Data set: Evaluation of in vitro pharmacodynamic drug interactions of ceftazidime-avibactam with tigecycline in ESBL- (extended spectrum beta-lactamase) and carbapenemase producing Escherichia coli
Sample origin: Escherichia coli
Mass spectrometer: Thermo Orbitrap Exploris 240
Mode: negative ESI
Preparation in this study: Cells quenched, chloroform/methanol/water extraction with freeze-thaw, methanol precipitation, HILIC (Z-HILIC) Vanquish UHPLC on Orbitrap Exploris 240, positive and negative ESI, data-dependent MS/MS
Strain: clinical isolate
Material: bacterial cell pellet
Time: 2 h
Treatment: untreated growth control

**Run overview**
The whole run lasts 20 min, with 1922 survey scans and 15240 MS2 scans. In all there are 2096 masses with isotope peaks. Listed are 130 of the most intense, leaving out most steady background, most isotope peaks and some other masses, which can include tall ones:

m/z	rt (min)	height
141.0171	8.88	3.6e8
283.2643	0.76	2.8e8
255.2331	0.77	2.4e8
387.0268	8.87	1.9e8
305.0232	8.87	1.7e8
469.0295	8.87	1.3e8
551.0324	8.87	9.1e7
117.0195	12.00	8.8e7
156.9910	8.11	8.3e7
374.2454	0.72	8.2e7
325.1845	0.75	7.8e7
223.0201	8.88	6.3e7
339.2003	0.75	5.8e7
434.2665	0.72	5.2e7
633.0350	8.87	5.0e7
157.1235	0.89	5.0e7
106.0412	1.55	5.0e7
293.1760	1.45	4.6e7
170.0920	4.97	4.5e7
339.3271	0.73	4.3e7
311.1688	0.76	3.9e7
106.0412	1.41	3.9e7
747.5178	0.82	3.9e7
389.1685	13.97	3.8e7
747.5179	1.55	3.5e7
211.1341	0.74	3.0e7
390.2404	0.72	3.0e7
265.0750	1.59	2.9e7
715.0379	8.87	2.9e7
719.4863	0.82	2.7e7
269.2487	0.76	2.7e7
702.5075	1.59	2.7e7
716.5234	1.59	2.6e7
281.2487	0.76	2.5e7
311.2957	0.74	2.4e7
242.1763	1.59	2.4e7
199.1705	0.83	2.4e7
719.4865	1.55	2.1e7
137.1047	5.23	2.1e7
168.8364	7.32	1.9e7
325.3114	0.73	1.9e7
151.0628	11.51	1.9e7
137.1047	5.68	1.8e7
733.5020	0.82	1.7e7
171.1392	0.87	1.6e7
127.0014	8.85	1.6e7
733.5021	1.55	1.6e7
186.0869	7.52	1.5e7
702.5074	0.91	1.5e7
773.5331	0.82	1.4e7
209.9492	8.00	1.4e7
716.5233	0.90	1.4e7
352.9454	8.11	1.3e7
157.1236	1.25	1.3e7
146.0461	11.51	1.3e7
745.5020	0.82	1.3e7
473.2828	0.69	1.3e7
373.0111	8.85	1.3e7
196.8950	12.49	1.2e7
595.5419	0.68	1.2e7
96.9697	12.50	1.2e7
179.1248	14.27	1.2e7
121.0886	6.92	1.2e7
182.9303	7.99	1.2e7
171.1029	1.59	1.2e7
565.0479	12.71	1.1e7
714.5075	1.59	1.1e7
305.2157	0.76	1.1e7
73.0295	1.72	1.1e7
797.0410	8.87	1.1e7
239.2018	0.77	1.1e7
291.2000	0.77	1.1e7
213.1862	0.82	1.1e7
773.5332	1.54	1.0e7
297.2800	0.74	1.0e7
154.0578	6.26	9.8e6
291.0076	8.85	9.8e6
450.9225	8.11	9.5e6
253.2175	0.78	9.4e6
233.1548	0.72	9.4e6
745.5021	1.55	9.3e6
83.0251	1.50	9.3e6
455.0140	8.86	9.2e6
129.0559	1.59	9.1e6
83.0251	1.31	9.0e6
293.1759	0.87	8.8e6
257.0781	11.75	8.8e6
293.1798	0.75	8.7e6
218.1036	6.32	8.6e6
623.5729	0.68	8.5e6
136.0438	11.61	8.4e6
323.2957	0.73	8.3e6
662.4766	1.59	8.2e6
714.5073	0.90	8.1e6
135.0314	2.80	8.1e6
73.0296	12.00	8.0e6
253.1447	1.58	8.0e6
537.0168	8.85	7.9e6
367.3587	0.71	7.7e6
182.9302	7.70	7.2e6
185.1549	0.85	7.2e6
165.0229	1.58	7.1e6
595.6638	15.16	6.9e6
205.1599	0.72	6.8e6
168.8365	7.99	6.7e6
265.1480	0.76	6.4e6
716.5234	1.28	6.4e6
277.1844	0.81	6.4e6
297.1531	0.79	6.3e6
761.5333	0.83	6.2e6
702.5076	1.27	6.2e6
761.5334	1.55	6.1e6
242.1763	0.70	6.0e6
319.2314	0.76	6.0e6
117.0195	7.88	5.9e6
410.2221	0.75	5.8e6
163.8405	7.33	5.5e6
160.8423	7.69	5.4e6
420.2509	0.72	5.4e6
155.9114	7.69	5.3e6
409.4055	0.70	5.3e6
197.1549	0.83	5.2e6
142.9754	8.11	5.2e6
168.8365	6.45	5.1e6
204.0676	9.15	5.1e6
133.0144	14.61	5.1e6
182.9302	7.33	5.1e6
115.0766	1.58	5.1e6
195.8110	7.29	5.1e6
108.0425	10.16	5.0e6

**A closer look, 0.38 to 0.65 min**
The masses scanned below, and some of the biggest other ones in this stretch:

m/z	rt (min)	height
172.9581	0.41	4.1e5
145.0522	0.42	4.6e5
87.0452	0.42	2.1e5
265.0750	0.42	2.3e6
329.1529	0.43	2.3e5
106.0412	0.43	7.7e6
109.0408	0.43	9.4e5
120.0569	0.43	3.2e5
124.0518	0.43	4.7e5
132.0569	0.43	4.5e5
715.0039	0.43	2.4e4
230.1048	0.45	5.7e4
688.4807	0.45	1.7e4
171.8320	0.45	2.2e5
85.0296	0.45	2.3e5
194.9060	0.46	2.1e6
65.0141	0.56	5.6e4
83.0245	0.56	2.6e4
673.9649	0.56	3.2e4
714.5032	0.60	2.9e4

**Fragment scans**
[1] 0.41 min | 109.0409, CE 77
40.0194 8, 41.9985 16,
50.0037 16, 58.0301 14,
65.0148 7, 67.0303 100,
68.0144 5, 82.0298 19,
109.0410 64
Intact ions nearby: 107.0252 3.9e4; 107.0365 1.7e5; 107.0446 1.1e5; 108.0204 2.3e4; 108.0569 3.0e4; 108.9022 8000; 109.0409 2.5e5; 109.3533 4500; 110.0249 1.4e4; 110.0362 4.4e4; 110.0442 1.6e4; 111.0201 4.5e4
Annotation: Likely formula C5H6N2O ([M-H]-, ion C5H5N2O-).
Structure candidates for C5H6N2O [M-H]-, most likely first:
  N-[(Z)-2-cyanoethenyl]acetamide, CC(=O)NC=CC#N (0.31)
  N-(1-cyanoethenyl)acetamide, C=C(C#N)NC(C)=O (0.08)
  not listed (0.61)
Peak assignments:
  109.0410 precursor
  82.0298 C4H4NO-
  68.0144 C3H2NO-
  67.0303 C3H3N2-
  65.0148 C3HN2-
  50.0037 C3N-
  41.9985 CNO-
  40.0194 C2H2N-

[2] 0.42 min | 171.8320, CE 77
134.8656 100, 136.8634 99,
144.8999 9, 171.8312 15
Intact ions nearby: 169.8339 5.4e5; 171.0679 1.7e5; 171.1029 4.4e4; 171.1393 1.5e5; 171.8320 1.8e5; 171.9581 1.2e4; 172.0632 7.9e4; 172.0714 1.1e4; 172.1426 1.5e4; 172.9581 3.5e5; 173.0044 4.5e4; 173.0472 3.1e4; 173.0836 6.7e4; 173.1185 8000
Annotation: Reads as inorganic or metal-containing ion. This scan alone may not settle the call.

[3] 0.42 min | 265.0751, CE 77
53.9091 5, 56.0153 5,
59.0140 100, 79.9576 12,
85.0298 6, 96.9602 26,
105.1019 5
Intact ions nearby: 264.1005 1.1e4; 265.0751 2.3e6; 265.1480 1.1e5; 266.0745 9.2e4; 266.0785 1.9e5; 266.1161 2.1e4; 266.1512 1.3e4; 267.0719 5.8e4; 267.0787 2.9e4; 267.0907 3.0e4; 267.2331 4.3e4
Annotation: Likely formula C10H18O6S ([M-H]-, ion C10H17O6S-). This scan alone may not settle the call.
Peak assignments:
  96.9602 HO4S-
  85.0298 C4H5O2-
  59.0140 C2H3O2-

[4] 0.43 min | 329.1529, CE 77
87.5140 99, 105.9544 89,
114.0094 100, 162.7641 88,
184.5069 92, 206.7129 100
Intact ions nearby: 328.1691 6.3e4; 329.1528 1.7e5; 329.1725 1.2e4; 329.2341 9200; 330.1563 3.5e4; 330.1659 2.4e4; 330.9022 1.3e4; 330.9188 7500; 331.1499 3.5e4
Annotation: Tentative composition C17H26ClO4-. This scan alone may not settle the call. Much of the strong signal is not assigned to this ion.

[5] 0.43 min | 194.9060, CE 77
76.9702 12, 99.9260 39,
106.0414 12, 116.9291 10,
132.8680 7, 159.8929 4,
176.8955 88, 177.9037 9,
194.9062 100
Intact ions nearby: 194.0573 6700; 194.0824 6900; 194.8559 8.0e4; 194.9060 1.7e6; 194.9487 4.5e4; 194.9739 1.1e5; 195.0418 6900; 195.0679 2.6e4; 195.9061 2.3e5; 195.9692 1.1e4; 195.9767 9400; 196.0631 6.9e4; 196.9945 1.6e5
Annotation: Reads as inorganic or metal-containing ion.

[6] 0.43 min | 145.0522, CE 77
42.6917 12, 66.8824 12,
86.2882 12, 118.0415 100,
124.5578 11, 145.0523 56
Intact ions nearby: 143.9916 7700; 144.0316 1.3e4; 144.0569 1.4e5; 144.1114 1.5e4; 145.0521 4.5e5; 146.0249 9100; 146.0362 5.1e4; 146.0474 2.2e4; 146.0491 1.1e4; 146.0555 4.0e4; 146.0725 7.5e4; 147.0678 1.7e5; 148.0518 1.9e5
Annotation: Likely formula C7H6N4 ([M-H]-, ion C7H5N4-). This scan alone may not settle the call.
Peak assignments:
  145.0523 precursor
  118.0415 C6H4N3-

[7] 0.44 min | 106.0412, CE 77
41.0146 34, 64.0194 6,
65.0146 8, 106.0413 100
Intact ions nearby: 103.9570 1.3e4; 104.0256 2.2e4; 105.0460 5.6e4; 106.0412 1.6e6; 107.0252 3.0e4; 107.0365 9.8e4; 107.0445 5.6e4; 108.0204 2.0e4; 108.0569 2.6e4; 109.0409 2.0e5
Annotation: Likely formula C5H5N3 ([M-H]-, ion C5H4N3-).
Structure candidates for C5H5N3 [M-H]-, most likely first:
  5-ethynyl-1H-imidazol-2-amine, C#Cc1cnc(N)[nH]1 (0.11)
  CC(CC#N)=NC#N (in silico) (0.04)
  not listed (0.85)
Peak assignments:
  106.0413 precursor
  65.0146 C3HN2-
  64.0194 C4H2N-

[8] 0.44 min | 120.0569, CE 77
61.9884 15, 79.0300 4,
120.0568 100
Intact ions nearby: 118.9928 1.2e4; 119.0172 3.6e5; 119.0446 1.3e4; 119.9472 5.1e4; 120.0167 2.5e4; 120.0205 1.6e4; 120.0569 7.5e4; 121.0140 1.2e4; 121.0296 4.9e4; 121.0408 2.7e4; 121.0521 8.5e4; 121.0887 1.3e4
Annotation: The ion is C6H6N3-. This scan alone may not settle the call. The spectrum may be mixed.

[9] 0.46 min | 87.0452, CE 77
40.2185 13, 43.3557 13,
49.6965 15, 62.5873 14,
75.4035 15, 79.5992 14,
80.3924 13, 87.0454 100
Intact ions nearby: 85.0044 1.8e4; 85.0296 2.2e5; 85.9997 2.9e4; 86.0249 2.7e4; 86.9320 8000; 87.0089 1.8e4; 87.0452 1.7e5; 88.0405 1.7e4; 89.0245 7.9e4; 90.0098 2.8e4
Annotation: Tentative composition C4H7O2-. This scan alone may not settle the call.

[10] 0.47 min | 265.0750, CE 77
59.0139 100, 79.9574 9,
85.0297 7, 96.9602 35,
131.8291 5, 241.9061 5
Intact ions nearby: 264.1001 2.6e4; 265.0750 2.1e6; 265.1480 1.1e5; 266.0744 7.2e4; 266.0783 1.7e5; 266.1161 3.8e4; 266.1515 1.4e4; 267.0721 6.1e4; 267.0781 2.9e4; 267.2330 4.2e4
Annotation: Likely formula C10H18O6S ([M-H]-, ion C10H17O6S-). This scan alone may not settle the call.
Peak assignments:
  96.9602 HO4S-
  85.0297 C4H5O2-
  59.0139 C2H3O2-

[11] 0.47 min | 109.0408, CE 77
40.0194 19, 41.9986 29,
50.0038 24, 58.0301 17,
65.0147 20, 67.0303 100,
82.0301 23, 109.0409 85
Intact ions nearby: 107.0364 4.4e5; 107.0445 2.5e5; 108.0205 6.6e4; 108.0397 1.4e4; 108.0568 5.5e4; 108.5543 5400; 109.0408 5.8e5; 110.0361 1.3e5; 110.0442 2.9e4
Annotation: Likely formula C5H6N2O ([M-H]-, ion C5H5N2O-).
Structure candidates for C5H6N2O [M-H]-, most likely first:
  N-[(Z)-2-cyanoethenyl]acetamide, CC(=O)NC=CC#N (0.31)
  N-(1-cyanoethenyl)acetamide, C=C(C#N)NC(C)=O (0.08)
  not listed (0.61)
Peak assignments:
  109.0409 precursor
  82.0301 C4H4NO-
  67.0303 C3H3N2-
  65.0147 C3HN2-
  50.0038 C3N-
  41.9986 CNO-
  40.0194 C2H2N-

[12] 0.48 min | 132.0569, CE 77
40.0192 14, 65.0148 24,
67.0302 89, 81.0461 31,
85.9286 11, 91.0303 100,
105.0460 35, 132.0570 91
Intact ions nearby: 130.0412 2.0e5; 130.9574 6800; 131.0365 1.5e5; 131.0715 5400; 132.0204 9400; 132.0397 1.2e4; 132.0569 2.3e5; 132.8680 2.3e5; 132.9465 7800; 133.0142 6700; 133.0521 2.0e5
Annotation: The ion is C7H6N3-.
Peak assignments:
  132.0570 precursor
  105.0460 C6H5N2-
  91.0303 C5H3N2-
  67.0302 C3H3N2-
  65.0148 C3HN2-
  40.0192 C2H2N-

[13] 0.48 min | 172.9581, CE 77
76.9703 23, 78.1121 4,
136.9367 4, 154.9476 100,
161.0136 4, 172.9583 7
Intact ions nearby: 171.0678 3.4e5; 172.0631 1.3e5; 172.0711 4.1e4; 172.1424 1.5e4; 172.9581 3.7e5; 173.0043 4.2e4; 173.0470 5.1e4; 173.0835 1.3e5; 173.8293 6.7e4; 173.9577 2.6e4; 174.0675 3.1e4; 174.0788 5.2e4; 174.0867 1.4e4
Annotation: Tentative composition C2H5O5S2-. This scan alone may not settle the call.
Peak assignments:
  172.9583 precursor
  154.9476 C2H3O4S2-
  136.9367 C2HO3S2-
  76.9703 CHO2S-

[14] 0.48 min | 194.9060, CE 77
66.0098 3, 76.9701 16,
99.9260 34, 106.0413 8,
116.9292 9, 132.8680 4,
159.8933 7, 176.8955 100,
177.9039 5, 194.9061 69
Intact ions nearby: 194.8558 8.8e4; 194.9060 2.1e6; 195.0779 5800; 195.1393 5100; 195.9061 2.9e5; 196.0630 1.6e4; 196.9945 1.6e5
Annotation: Reads as inorganic or metal-containing ion.

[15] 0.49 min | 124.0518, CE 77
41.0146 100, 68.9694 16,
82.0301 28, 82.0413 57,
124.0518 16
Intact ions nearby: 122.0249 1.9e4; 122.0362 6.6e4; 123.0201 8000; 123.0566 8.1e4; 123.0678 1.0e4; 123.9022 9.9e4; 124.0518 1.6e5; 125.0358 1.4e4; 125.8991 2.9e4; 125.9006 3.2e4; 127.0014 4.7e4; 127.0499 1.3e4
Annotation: The ion is C5H6N3O-.
Peak assignments:
  124.0518 precursor
  82.0413 C3H4N3-
  82.0301 C4H4NO-

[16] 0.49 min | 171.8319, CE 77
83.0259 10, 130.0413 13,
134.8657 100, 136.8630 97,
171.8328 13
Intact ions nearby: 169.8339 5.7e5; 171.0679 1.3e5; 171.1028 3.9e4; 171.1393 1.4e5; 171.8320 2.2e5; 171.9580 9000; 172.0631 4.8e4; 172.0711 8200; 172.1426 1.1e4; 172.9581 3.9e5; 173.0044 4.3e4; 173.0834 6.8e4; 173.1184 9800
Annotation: Reads as inorganic or metal-containing ion. This scan alone may not settle the call.

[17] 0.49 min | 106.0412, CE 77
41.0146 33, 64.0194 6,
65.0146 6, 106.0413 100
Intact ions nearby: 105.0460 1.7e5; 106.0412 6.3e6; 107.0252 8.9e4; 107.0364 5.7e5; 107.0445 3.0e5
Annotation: Likely formula C5H5N3 ([M-H]-, ion C5H4N3-).
Structure candidates for C5H5N3 [M-H]-, most likely first:
  5-ethynyl-1H-imidazol-2-amine, C#Cc1cnc(N)[nH]1 (0.11)
  CC(CC#N)=NC#N (in silico) (0.04)
  not listed (0.85)
Peak assignments:
  106.0413 precursor
  65.0146 C3HN2-
  64.0194 C4H2N-

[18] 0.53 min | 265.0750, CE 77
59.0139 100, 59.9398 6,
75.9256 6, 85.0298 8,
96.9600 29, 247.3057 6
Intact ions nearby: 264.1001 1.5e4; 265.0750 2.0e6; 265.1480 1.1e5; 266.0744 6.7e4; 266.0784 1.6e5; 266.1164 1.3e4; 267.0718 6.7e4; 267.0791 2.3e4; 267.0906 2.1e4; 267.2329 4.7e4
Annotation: Likely formula C10H18O6S ([M-H]-, ion C10H17O6S-). This scan alone may not settle the call.
Peak assignments:
  96.9600 HO4S-
  85.0298 C4H5O2-
  59.0139 C2H3O2-

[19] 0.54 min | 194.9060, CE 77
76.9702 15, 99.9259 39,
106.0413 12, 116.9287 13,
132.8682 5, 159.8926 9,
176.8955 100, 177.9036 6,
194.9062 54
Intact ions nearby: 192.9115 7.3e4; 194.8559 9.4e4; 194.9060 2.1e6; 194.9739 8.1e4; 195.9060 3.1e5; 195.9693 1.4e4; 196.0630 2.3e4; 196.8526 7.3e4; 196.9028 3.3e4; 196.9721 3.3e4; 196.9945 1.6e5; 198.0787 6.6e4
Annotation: Reads as inorganic or metal-containing ion.

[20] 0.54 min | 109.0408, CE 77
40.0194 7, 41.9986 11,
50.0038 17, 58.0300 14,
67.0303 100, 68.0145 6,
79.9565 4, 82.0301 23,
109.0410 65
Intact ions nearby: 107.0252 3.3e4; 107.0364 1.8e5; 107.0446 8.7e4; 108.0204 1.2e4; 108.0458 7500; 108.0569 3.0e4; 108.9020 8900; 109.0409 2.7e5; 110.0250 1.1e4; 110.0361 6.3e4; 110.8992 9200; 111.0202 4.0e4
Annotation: Likely formula C5H6N2O ([M-H]-, ion C5H5N2O-).
Structure candidates for C5H6N2O [M-H]-, most likely first:
  N-[(Z)-2-cyanoethenyl]acetamide, CC(=O)NC=CC#N (0.31)
  N-(1-cyanoethenyl)acetamide, C=C(C#N)NC(C)=O (0.08)
  not listed (0.61)
Peak assignments:
  109.0410 precursor
  82.0301 C4H4NO-
  68.0145 C3H2NO-
  67.0303 C3H3N2-
  50.0038 C3N-
  41.9986 CNO-
  40.0194 C2H2N-

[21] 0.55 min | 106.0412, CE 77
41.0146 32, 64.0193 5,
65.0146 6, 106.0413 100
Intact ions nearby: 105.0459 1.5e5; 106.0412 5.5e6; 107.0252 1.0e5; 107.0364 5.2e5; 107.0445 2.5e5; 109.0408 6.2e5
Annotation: Likely formula C5H5N3 ([M-H]-, ion C5H4N3-).
Structure candidates for C5H5N3 [M-H]-, most likely first:
  5-ethynyl-1H-imidazol-2-amine, C#Cc1cnc(N)[nH]1 (0.11)
  CC(CC#N)=NC#N (in silico) (0.04)
  not listed (0.85)
Peak assignments:
  106.0413 precursor
  65.0146 C3HN2-
  64.0193 C4H2N-

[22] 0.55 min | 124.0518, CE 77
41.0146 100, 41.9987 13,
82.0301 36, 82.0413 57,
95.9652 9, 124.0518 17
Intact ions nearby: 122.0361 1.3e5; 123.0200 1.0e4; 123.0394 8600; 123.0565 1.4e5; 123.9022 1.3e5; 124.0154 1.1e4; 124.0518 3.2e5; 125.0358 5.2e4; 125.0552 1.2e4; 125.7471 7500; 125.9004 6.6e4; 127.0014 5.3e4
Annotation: The ion is C5H6N3O-.
Peak assignments:
  124.0518 precursor
  82.0413 C3H4N3-
  82.0301 C4H4NO-
  41.9987 CNO-

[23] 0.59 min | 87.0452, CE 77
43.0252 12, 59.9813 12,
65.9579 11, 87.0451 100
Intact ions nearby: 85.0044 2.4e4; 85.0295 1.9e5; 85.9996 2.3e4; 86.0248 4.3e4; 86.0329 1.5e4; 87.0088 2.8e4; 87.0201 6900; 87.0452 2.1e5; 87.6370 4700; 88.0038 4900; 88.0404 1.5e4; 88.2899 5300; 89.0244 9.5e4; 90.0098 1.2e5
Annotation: Tentative composition C4H7O2-.

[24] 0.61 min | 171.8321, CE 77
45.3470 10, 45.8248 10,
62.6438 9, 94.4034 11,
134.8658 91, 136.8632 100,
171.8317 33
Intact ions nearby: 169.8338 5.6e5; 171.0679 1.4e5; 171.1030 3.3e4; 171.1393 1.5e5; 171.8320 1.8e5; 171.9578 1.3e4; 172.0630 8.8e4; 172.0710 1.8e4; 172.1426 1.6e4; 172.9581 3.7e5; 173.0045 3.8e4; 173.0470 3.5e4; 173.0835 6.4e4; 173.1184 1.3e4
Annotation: Reads as inorganic or metal-containing ion. This scan alone may not settle the call.

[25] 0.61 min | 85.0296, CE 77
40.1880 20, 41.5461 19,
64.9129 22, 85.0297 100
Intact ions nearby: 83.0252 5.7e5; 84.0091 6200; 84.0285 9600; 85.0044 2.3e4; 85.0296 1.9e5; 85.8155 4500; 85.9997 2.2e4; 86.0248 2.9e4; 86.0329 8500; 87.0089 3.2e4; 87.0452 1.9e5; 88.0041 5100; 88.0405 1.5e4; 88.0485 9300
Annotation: Tentative composition C4H5O2-. This scan alone may not settle the call.

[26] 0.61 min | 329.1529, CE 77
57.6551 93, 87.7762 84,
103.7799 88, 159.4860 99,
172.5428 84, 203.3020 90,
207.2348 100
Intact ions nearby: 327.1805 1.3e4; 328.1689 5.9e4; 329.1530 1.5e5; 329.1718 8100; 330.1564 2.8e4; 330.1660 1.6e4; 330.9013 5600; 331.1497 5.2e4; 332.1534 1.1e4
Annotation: Tentative composition C17H26ClO4-. This scan alone may not settle the call. Much of the strong signal is not assigned to this ion.

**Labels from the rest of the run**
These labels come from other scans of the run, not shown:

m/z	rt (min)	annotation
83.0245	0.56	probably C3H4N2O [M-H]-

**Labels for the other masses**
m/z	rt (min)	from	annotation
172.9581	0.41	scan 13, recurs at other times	tentatively C2H5O5S2- (perhaps background, or a peak's tail)
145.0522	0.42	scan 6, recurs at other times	probably C7H6N4 [M-H]- (perhaps background, or a peak's tail)
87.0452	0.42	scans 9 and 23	tentatively C4H7O2-
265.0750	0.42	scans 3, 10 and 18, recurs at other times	probably C10H18O6S [M-H]- (perhaps background, or a peak's tail)
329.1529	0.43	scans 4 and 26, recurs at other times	tentatively C17H26ClO4- (the spectrum may be mixed) (perhaps background, or a peak's tail)
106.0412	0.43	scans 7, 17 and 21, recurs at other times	probably C5H5N3 [M-H]- (perhaps background, or a peak's tail)
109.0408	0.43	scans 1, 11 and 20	probably C5H6N2O [M-H]-
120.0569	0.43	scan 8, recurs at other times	probably C6H6N3- (the spectrum may be mixed) (perhaps background, or a peak's tail)
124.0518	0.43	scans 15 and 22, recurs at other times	C5H6N3O- (perhaps background, or a peak's tail)
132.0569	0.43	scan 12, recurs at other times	C7H6N3- (perhaps background, or a peak's tail)
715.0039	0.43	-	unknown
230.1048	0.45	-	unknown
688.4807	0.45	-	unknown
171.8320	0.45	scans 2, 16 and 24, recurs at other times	probably an inorganic or metal-containing ion (perhaps background, or a peak's tail)
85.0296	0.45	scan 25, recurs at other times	tentatively C4H5O2- (perhaps background, or a peak's tail)
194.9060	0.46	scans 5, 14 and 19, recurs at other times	probably an inorganic or metal-containing ion (perhaps background, or a peak's tail)
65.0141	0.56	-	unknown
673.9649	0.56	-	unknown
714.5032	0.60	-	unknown